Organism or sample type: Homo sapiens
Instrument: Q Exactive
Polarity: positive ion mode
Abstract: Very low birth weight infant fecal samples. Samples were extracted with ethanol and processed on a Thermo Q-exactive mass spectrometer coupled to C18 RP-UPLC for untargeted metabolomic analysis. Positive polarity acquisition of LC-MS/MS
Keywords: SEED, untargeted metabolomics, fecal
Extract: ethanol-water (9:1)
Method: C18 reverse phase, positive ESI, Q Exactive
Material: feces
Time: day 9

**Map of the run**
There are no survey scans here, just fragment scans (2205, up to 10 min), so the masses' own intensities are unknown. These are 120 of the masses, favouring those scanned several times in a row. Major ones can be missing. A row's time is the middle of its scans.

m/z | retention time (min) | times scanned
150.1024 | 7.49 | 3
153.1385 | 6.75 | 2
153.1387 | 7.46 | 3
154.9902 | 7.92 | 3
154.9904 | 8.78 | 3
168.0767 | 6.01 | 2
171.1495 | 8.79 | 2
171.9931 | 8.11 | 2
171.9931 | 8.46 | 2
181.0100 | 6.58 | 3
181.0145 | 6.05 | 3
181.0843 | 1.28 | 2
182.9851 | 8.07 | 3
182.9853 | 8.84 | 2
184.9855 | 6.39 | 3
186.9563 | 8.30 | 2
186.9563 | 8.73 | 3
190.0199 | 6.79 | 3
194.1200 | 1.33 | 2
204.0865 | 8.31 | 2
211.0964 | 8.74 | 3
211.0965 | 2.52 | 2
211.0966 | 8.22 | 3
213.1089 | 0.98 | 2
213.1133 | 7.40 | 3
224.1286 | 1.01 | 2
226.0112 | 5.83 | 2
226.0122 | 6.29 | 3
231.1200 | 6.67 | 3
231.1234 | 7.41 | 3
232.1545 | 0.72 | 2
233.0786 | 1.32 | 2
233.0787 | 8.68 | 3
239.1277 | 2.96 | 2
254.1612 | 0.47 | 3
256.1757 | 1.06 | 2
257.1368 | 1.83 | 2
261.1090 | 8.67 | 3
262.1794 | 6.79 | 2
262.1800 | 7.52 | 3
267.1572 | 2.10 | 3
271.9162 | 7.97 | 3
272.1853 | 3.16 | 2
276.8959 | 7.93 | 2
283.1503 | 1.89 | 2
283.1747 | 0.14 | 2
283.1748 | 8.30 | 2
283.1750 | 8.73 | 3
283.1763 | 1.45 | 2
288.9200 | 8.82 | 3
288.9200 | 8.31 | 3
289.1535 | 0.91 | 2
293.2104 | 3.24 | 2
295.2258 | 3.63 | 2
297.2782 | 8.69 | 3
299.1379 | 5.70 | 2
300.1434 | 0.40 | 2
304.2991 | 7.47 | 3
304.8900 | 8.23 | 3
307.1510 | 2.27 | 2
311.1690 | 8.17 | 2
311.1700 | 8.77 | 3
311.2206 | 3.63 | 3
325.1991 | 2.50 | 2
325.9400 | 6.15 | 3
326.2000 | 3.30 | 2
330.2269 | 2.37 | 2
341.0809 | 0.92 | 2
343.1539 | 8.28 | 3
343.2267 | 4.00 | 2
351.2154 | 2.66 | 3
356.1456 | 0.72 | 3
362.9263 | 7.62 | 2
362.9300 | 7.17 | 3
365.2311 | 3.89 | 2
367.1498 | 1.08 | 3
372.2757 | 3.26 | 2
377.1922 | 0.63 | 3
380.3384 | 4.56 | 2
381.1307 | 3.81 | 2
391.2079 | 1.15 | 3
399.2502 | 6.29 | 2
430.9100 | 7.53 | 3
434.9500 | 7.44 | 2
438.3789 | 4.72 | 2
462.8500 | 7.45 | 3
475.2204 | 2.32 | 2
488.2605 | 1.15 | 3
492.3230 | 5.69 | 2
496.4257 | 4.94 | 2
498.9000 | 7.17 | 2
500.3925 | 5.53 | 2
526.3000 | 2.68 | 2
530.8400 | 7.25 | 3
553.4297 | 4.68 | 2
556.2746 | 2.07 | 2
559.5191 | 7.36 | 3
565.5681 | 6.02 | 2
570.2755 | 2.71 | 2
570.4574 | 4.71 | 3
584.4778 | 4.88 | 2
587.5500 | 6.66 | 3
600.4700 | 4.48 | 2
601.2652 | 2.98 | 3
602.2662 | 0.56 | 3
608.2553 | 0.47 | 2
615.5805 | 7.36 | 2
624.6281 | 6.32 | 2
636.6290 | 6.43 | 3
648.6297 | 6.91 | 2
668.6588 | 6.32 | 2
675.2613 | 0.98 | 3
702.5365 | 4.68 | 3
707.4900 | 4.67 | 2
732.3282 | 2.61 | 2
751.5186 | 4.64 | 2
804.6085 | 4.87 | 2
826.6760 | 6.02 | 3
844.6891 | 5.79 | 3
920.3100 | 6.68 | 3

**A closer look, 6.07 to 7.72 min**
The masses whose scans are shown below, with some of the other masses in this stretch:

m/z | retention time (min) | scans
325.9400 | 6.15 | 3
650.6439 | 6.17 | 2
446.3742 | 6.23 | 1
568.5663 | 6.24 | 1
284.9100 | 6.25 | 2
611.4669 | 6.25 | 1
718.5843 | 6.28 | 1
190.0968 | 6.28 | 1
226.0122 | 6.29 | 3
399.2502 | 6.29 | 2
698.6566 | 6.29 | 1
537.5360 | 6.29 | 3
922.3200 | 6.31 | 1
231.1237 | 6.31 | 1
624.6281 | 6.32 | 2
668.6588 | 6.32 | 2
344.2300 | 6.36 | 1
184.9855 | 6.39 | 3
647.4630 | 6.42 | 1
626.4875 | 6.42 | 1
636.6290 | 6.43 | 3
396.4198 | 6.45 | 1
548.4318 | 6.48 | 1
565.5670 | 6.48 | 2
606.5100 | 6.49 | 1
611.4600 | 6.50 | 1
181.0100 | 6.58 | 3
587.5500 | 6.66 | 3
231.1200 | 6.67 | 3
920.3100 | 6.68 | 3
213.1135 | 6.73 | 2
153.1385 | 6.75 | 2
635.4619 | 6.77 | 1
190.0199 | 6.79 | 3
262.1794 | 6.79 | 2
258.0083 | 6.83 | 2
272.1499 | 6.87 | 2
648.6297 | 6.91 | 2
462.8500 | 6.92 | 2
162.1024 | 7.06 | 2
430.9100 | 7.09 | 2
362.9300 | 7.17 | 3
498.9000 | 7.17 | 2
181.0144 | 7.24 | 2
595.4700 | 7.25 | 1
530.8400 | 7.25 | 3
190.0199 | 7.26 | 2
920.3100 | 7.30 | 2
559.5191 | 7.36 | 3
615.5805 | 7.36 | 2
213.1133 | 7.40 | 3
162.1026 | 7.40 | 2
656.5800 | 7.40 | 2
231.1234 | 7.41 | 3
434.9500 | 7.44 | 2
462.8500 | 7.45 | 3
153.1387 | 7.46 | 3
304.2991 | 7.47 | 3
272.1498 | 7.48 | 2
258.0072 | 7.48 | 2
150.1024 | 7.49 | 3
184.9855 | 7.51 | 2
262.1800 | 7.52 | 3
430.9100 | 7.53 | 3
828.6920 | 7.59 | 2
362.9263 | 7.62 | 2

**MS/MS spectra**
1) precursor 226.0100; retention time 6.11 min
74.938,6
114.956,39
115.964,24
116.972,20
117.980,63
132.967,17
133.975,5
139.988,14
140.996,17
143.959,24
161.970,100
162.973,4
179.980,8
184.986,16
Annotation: Reads as inorganic or metal-containing ion.

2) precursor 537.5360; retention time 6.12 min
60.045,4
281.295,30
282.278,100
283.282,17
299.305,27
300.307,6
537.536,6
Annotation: [M+H]+ of C34H68N2O2; a weak lead is N-[2-(hexadecanoylamino)ethyl]hexadecanamide, CCCCCCCCCCCCCCCC(=O)NCCNC(=O)CCCCCCCCCCCCCCC or something close to it. Class: Fatty Acyls.
Fragment ions:
- 60.045 C2H6NO+
- 281.295 C18H37N2+
- 282.278 C18H36NO+
- 299.305 C18H39N2O+
- 537.536 C34H69N2O2+ precursor

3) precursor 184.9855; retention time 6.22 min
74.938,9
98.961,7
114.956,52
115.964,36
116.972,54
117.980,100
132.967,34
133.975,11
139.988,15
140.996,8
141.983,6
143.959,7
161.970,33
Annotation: Reads as inorganic or metal-containing ion.

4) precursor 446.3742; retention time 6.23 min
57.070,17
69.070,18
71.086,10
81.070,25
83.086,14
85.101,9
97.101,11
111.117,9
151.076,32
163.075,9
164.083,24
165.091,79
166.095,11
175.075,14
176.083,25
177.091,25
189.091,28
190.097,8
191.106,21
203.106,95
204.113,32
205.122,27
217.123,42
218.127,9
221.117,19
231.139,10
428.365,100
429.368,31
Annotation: Neutral losses: H2O to 428.365. Tentative formulas, best first: C27H48N3O2+ 0.89. Top candidate: [M+H]+ of C27H47N3O2. If C27H48N3O2+: fragment formulas: 428.365 C27H46N3O+, 231.139 C15H19O2+, 217.123 C14H17O2+, 205.122 C13H17O2+, 204.113 C11H14N3O+, 203.106 C13H15O2+, 191.106 C12H15O2+, 190.097 C10H12N3O+, 189.091 C12H13O2+, 177.091 C11H13O2+, 175.075 C11H11O2+, 165.091 C10H13O2+, 163.075 C10H11O2+, 151.076 C9H11O2+, 111.117 C8H15+, 97.101 C7H13+, 85.101 C6H13+, 83.086 C6H11+, 81.070 C6H9+, 71.086 C5H11+, 69.070 C5H9+, 57.070 C4H9+.

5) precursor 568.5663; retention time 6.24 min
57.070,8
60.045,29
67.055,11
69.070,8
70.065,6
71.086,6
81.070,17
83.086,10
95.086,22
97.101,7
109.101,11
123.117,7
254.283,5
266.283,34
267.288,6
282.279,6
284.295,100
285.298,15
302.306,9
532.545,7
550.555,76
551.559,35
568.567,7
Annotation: Likely the lipid Cer 36:0;O2 (C36H73NO3, [M+H]+).
Fragment ions:
- 57.070 C4H9+
- 60.045 C2H6NO+
- 67.055 C5H7+
- 69.070 C5H9+
- 70.065 C4H8N+
- 71.086 C5H11+
- 81.070 C6H9+
- 83.086 C6H11+
- 95.086 C7H11+
- 97.101 C7H13+
- 109.101 C8H13+
- 123.117 C9H15+
- 254.283 C17H36N+
- 266.283 C18H36N+
- 282.279 C18H36NO+
- 284.295 C18H38NO+
- 302.306 C18H40NO2+
- 532.545 C36H70NO+
- 550.555 C36H72NO2+
- 568.567 C36H74NO3+ precursor

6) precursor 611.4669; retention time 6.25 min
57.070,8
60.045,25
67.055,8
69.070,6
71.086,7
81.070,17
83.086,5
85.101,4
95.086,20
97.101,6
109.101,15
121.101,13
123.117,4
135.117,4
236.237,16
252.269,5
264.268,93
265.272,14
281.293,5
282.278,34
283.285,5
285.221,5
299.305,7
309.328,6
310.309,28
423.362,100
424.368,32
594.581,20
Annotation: Tentative composition C39H63O5+. The call may need more than this one scan. Some main peaks are unassigned, so the spectrum may be mixed.

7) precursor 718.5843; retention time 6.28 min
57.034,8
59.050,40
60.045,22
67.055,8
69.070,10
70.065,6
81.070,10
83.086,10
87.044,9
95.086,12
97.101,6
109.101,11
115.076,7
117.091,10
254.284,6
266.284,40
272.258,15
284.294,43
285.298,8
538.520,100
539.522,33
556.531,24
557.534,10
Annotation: A weak lead: HexCer 34:0;O3, C40H79NO9, [M+H]+.
Fragment ions:
- 57.034 C3H5O+
- 59.050 C3H7O+
- 60.045 C2H6NO+
- 67.055 C5H7+
- 69.070 C5H9+
- 70.065 C4H8N+
- 81.070 C6H9+
- 83.086 C6H11+
- 87.044 C4H7O2+
- 95.086 C7H11+
- 97.101 C7H13+
- 109.101 C8H13+
- 115.076 C6H11O2+
- 117.091 C6H13O2+
- 254.284 C17H36N+
- 266.284 C18H36N+
- 272.258 C16H34NO2+
- 284.294 C18H38NO+
- 538.520 C34H68NO3+
- 556.531 C34H70NO4+

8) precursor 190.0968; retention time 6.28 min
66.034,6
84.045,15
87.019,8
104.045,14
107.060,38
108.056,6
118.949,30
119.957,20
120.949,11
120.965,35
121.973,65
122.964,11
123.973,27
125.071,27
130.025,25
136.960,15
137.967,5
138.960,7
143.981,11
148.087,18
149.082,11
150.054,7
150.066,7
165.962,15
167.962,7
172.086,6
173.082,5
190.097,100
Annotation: Tentative composition C10H12N3O+. May be an in-source fragment. Some main peaks are unassigned, so the spectrum may be mixed.

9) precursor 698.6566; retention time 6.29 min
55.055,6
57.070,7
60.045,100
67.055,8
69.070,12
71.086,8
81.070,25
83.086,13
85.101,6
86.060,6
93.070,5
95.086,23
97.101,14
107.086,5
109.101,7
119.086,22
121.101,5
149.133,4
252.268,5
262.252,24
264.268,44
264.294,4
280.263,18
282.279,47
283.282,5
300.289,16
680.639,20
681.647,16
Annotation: By mass alone: 121.101 C9H13+, 119.086 C9H11+, 109.101 C8H13+, 97.101 C7H13+, 95.086 C7H11+, 93.070 C7H9+, 86.060 C4H8NO+, 85.101 C6H13+, 83.086 C6H11+, 81.070 C6H9+, 71.086 C5H11+, 69.070 C5H9+, 67.055 C5H7+, 60.045 C2H6NO+, 57.070 C4H9+, 55.055 C4H7+.

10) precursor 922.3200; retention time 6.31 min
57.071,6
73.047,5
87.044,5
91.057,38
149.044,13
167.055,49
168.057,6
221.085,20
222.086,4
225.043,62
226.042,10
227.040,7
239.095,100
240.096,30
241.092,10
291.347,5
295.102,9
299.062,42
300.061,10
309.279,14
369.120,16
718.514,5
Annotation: Reads as siloxane background ion.

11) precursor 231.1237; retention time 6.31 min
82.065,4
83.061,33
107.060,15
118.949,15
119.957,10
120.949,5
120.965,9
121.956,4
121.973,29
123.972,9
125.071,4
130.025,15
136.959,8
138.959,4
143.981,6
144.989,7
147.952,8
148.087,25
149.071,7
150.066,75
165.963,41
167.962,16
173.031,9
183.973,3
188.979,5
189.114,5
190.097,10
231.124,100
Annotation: The ion is C12H15N4O+. This scan alone may not settle the call.

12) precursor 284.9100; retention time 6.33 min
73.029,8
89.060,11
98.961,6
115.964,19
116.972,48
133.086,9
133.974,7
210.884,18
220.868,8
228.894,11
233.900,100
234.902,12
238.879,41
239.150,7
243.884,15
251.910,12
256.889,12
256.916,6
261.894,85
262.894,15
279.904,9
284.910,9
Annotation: Reads as inorganic or metal-containing ion.

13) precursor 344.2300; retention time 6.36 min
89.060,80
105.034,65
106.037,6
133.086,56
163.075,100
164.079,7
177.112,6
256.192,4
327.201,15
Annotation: [M+NH4]+ of C14H30O8, probably heptaethylene glycol, OCCOCCOCCOCCOCCOCCOCCO. Class: Organooxygen compounds.
Fragment ions:
- 89.060 C4H9O2+
- 105.034 C7H5O+
- 133.086 C6H13O3+
- 163.075 C10H11O2+
- 177.112 C8H17O4+
- 327.201 C14H31O8+
Candidates for C14H30O8 [M+NH4]+, with the chance of each:
- heptaethylene glycol, OCCOCCOCCOCCOCCOCCOCCO 89%
- none of these 11%

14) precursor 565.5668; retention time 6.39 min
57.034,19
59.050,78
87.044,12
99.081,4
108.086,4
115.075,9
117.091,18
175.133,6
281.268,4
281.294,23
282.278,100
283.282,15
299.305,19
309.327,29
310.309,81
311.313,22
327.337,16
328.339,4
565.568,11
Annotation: [M+H]+ of C36H72N2O2; probably N-[2-(hexadecanoylamino)ethyl]octadecanamide, CCCCCCCCCCCCCCCCCC(=O)NCCNC(=O)CCCCCCCCCCCCCCC or a near isomer. Class: Fatty Acyls.
Fragment ions:
- 57.034 C3H5O+
- 59.050 C3H7O+
- 87.044 C4H7O2+
- 99.081 C6H11O+
- 115.075 C6H11O2+
- 117.091 C6H13O2+
- 281.294 C18H37N2+
- 282.278 C18H36NO+
- 299.305 C18H39N2O+
- 309.327 C20H41N2+
- 310.309 C20H40NO+
- 327.337 C20H43N2O+
- 565.568 C36H73N2O2+ precursor

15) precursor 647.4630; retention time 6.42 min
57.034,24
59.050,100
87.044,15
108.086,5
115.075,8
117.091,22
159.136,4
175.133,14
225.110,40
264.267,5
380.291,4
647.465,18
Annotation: Tentative composition C37H68KO6+.
Fragment ions:
- 57.034 C3H5O+
- 59.050 C3H7O+
- 87.044 C4H7O2+
- 115.075 C6H11O2+
- 117.091 C6H13O2+
- 175.133 C9H19O3+
- 647.465 C37H68KO6+ precursor

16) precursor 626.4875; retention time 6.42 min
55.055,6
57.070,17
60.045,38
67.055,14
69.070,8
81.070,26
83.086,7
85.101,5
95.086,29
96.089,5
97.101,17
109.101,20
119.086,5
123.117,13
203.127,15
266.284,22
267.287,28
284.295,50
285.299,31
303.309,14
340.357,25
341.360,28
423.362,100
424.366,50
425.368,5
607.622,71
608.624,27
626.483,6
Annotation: By mass alone: 123.117 C9H15+, 119.086 C9H11+, 109.101 C8H13+, 97.101 C7H13+, 95.086 C7H11+, 85.101 C6H13+, 83.086 C6H11+, 81.070 C6H9+, 69.070 C5H9+, 67.055 C5H7+, 60.045 C2H6NO+, 57.070 C4H9+, 55.055 C4H7+.

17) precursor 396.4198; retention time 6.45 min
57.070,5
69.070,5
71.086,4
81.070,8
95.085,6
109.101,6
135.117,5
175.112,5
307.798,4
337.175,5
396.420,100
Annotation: Tentative composition C26H54NO+.
Fragment ions:
- 57.070 C4H9+
- 69.070 C5H9+
- 71.086 C5H11+
- 81.070 C6H9+
- 95.085 C7H11+
- 109.101 C8H13+
- 135.117 C10H15+
- 396.420 C26H54NO+ precursor

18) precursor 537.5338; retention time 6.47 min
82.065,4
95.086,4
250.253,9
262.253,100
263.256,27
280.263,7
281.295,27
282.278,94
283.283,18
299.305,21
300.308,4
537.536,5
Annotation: C34H69N2O2+; most likely C34H68N2O2 as [M+H]+. No structure assigned.
Fragment ions:
- 82.065 C5H8N+
- 95.086 C7H11+
- 250.253 C17H32N+
- 262.253 C18H32N+
- 280.263 C18H34NO+
- 281.295 C18H37N2+
- 282.278 C18H36NO+
- 299.305 C18H39N2O+
- 537.536 C34H69N2O2+ precursor
Candidates for C34H68N2O2 [M+H]+, with the chance of each:
- N-[2-(hexadecanoylamino)ethyl]hexadecanamide, CCCCCCCCCCCCCCCC(=O)NCCNC(=O)CCCCCCCCCCCCCCC 45%
- 2-hexyl-N-[2-(2-hexyldecanoylamino)ethyl]decanamide, CCCCCCCCC(CCCCCC)C(=O)NCCNC(=O)C(CCCCCC)CCCCCCCC 4%
- none of these 51%

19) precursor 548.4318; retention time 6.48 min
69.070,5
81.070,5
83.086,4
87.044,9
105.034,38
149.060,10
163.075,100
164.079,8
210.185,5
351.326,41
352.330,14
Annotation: The ion is C33H58NO5+.
Fragment ions:
- 69.070 C5H9+
- 81.070 C6H9+
- 83.086 C6H11+
- 87.044 C4H7O2+
- 105.034 C7H5O+
- 149.060 C9H9O2+
- 163.075 C10H11O2+
- 210.185 C13H24NO+
- 351.326 C23H43O2+

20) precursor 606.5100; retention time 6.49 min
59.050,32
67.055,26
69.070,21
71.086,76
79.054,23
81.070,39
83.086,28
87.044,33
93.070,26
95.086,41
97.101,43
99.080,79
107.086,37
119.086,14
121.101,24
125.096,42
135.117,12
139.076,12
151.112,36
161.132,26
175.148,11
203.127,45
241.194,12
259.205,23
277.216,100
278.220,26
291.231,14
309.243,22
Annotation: C37H68NO5+; most likely C37H64O5 as [M+NH4]+. No structure assigned.
Fragment ions:
- 59.050 C3H7O+
- 67.055 C5H7+
- 69.070 C5H9+
- 71.086 C5H11+
- 79.054 C6H7+
- 81.070 C6H9+
- 83.086 C6H11+
- 87.044 C4H7O2+
- 93.070 C7H9+
- 95.086 C7H11+
- 97.101 C7H13+
- 99.080 C6H11O+
- 107.086 C8H11+
- 119.086 C9H11+
- 121.101 C9H13+
- 125.096 C8H13O+
- 135.117 C10H15+
- 139.076 C8H11O2+
- 151.112 C10H15O+
- 161.132 C12H17+
- 175.148 C13H19+
- 203.127 C10H19O4+
- 241.194 C18H25+
- 259.205 C18H27O+
- 277.216 C18H29O2+
- 291.231 C19H31O2+
- 309.243 C19H33O3+

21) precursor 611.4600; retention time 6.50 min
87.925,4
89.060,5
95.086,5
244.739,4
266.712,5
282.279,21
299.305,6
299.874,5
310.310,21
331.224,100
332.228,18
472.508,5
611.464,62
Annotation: Tentative composition C37H64NaO5+. This ion alone may not settle the call.
Fragment ions:
- 95.086 C7H11+
- 331.224 C19H32NaO3+
- 611.464 C37H64NaO5+ precursor

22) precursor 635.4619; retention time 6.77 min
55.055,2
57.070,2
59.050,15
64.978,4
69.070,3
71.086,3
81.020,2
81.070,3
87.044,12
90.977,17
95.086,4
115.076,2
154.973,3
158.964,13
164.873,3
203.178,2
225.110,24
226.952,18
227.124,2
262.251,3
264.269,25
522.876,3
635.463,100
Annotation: By mass alone: 115.076 C6H11O2+, 95.086 C7H11+, 87.044 C4H7O2+, 81.070 C6H9+, 71.086 C5H11+, 69.070 C5H9+, 59.050 C3H7O+, 57.070 C4H9+, 55.055 C4H7+.

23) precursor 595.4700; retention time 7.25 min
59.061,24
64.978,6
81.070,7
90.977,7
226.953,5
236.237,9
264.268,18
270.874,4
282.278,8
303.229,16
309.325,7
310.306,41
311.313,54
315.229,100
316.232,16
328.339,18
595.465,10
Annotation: By mass alone: 81.070 C6H9+, 59.061 C2H7N2+.

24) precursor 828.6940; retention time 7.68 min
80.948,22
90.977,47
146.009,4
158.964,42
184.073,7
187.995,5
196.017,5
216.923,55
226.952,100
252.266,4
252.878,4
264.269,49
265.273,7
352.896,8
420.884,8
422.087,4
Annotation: Tentative composition C48H94NO9+. Some main peaks are unassigned, so the spectrum may be mixed.

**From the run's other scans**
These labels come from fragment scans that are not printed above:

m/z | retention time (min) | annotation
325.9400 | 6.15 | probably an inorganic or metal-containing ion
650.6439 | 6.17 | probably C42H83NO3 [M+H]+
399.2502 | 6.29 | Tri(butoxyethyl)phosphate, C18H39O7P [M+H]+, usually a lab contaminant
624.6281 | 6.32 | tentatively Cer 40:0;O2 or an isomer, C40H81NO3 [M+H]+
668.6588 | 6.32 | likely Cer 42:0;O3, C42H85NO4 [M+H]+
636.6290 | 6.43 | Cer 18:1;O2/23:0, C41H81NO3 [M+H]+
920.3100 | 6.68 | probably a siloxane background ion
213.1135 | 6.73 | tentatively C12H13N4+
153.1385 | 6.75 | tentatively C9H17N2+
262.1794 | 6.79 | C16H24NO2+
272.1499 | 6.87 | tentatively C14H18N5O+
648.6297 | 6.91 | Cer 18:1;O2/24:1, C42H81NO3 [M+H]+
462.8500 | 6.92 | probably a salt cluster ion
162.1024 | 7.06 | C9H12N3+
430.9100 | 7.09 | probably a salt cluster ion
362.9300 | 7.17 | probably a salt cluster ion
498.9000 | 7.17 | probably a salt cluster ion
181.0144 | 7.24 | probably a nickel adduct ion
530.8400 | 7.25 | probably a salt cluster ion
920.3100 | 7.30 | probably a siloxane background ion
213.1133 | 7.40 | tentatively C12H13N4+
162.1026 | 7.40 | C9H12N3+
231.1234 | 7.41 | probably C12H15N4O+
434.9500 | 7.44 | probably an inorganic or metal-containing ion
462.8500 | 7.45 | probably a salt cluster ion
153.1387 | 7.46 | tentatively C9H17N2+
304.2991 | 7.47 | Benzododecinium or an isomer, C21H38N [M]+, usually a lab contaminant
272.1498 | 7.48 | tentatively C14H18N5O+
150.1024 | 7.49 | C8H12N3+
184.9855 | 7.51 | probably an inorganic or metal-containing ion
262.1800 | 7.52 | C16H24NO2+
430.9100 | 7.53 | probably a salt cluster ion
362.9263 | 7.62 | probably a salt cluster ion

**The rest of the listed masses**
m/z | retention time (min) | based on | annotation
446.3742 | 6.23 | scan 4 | unknown
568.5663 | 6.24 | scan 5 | likely Cer 36:0;O2, C36H73NO3 [M+H]+
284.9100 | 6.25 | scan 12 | probably an inorganic or metal-containing ion
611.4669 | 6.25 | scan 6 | tentatively C39H63O5+ (the spectrum may be mixed)
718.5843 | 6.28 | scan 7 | tentatively HexCer 34:0;O3, C40H79NO9 [M+H]+
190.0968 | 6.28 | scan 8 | tentatively C10H12N3O+ (the spectrum may be mixed)
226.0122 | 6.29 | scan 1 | probably an inorganic or metal-containing ion
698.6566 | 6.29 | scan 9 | unknown
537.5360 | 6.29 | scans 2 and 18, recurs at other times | tentatively N-[2-(hexadecanoylamino)ethyl]hexadecanamide or an isomer, C34H68N2O2 [M+H]+, usually a lab contaminant (perhaps background, or a peak's tail)
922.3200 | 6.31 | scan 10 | probably a siloxane background ion
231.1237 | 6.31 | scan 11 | probably C12H15N4O+
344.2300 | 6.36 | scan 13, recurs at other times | likely heptaethylene glycol, C14H30O8 [M+NH4]+, usually a lab contaminant (perhaps background, or a peak's tail)
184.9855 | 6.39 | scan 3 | probably an inorganic or metal-containing ion
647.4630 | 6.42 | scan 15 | tentatively C37H68KO6+
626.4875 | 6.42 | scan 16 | unknown
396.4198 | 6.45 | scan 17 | tentatively C26H54NO+
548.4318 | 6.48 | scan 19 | C33H58NO5+
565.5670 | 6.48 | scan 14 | likely N-[2-(hexadecanoylamino)ethyl]octadecanamide or an isomer, C36H72N2O2 [M+H]+, usually a lab contaminant
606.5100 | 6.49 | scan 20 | probably C37H64O5 [M+NH4]+
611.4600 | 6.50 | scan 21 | tentatively C37H64NaO5+
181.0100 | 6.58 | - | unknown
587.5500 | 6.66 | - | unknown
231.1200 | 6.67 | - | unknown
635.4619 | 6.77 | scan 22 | unknown
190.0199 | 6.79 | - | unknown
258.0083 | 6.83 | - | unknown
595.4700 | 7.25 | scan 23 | unknown
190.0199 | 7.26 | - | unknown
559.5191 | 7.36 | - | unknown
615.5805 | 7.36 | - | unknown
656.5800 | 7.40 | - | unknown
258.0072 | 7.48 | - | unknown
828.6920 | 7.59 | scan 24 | tentatively C48H94NO9+ (the spectrum may be mixed)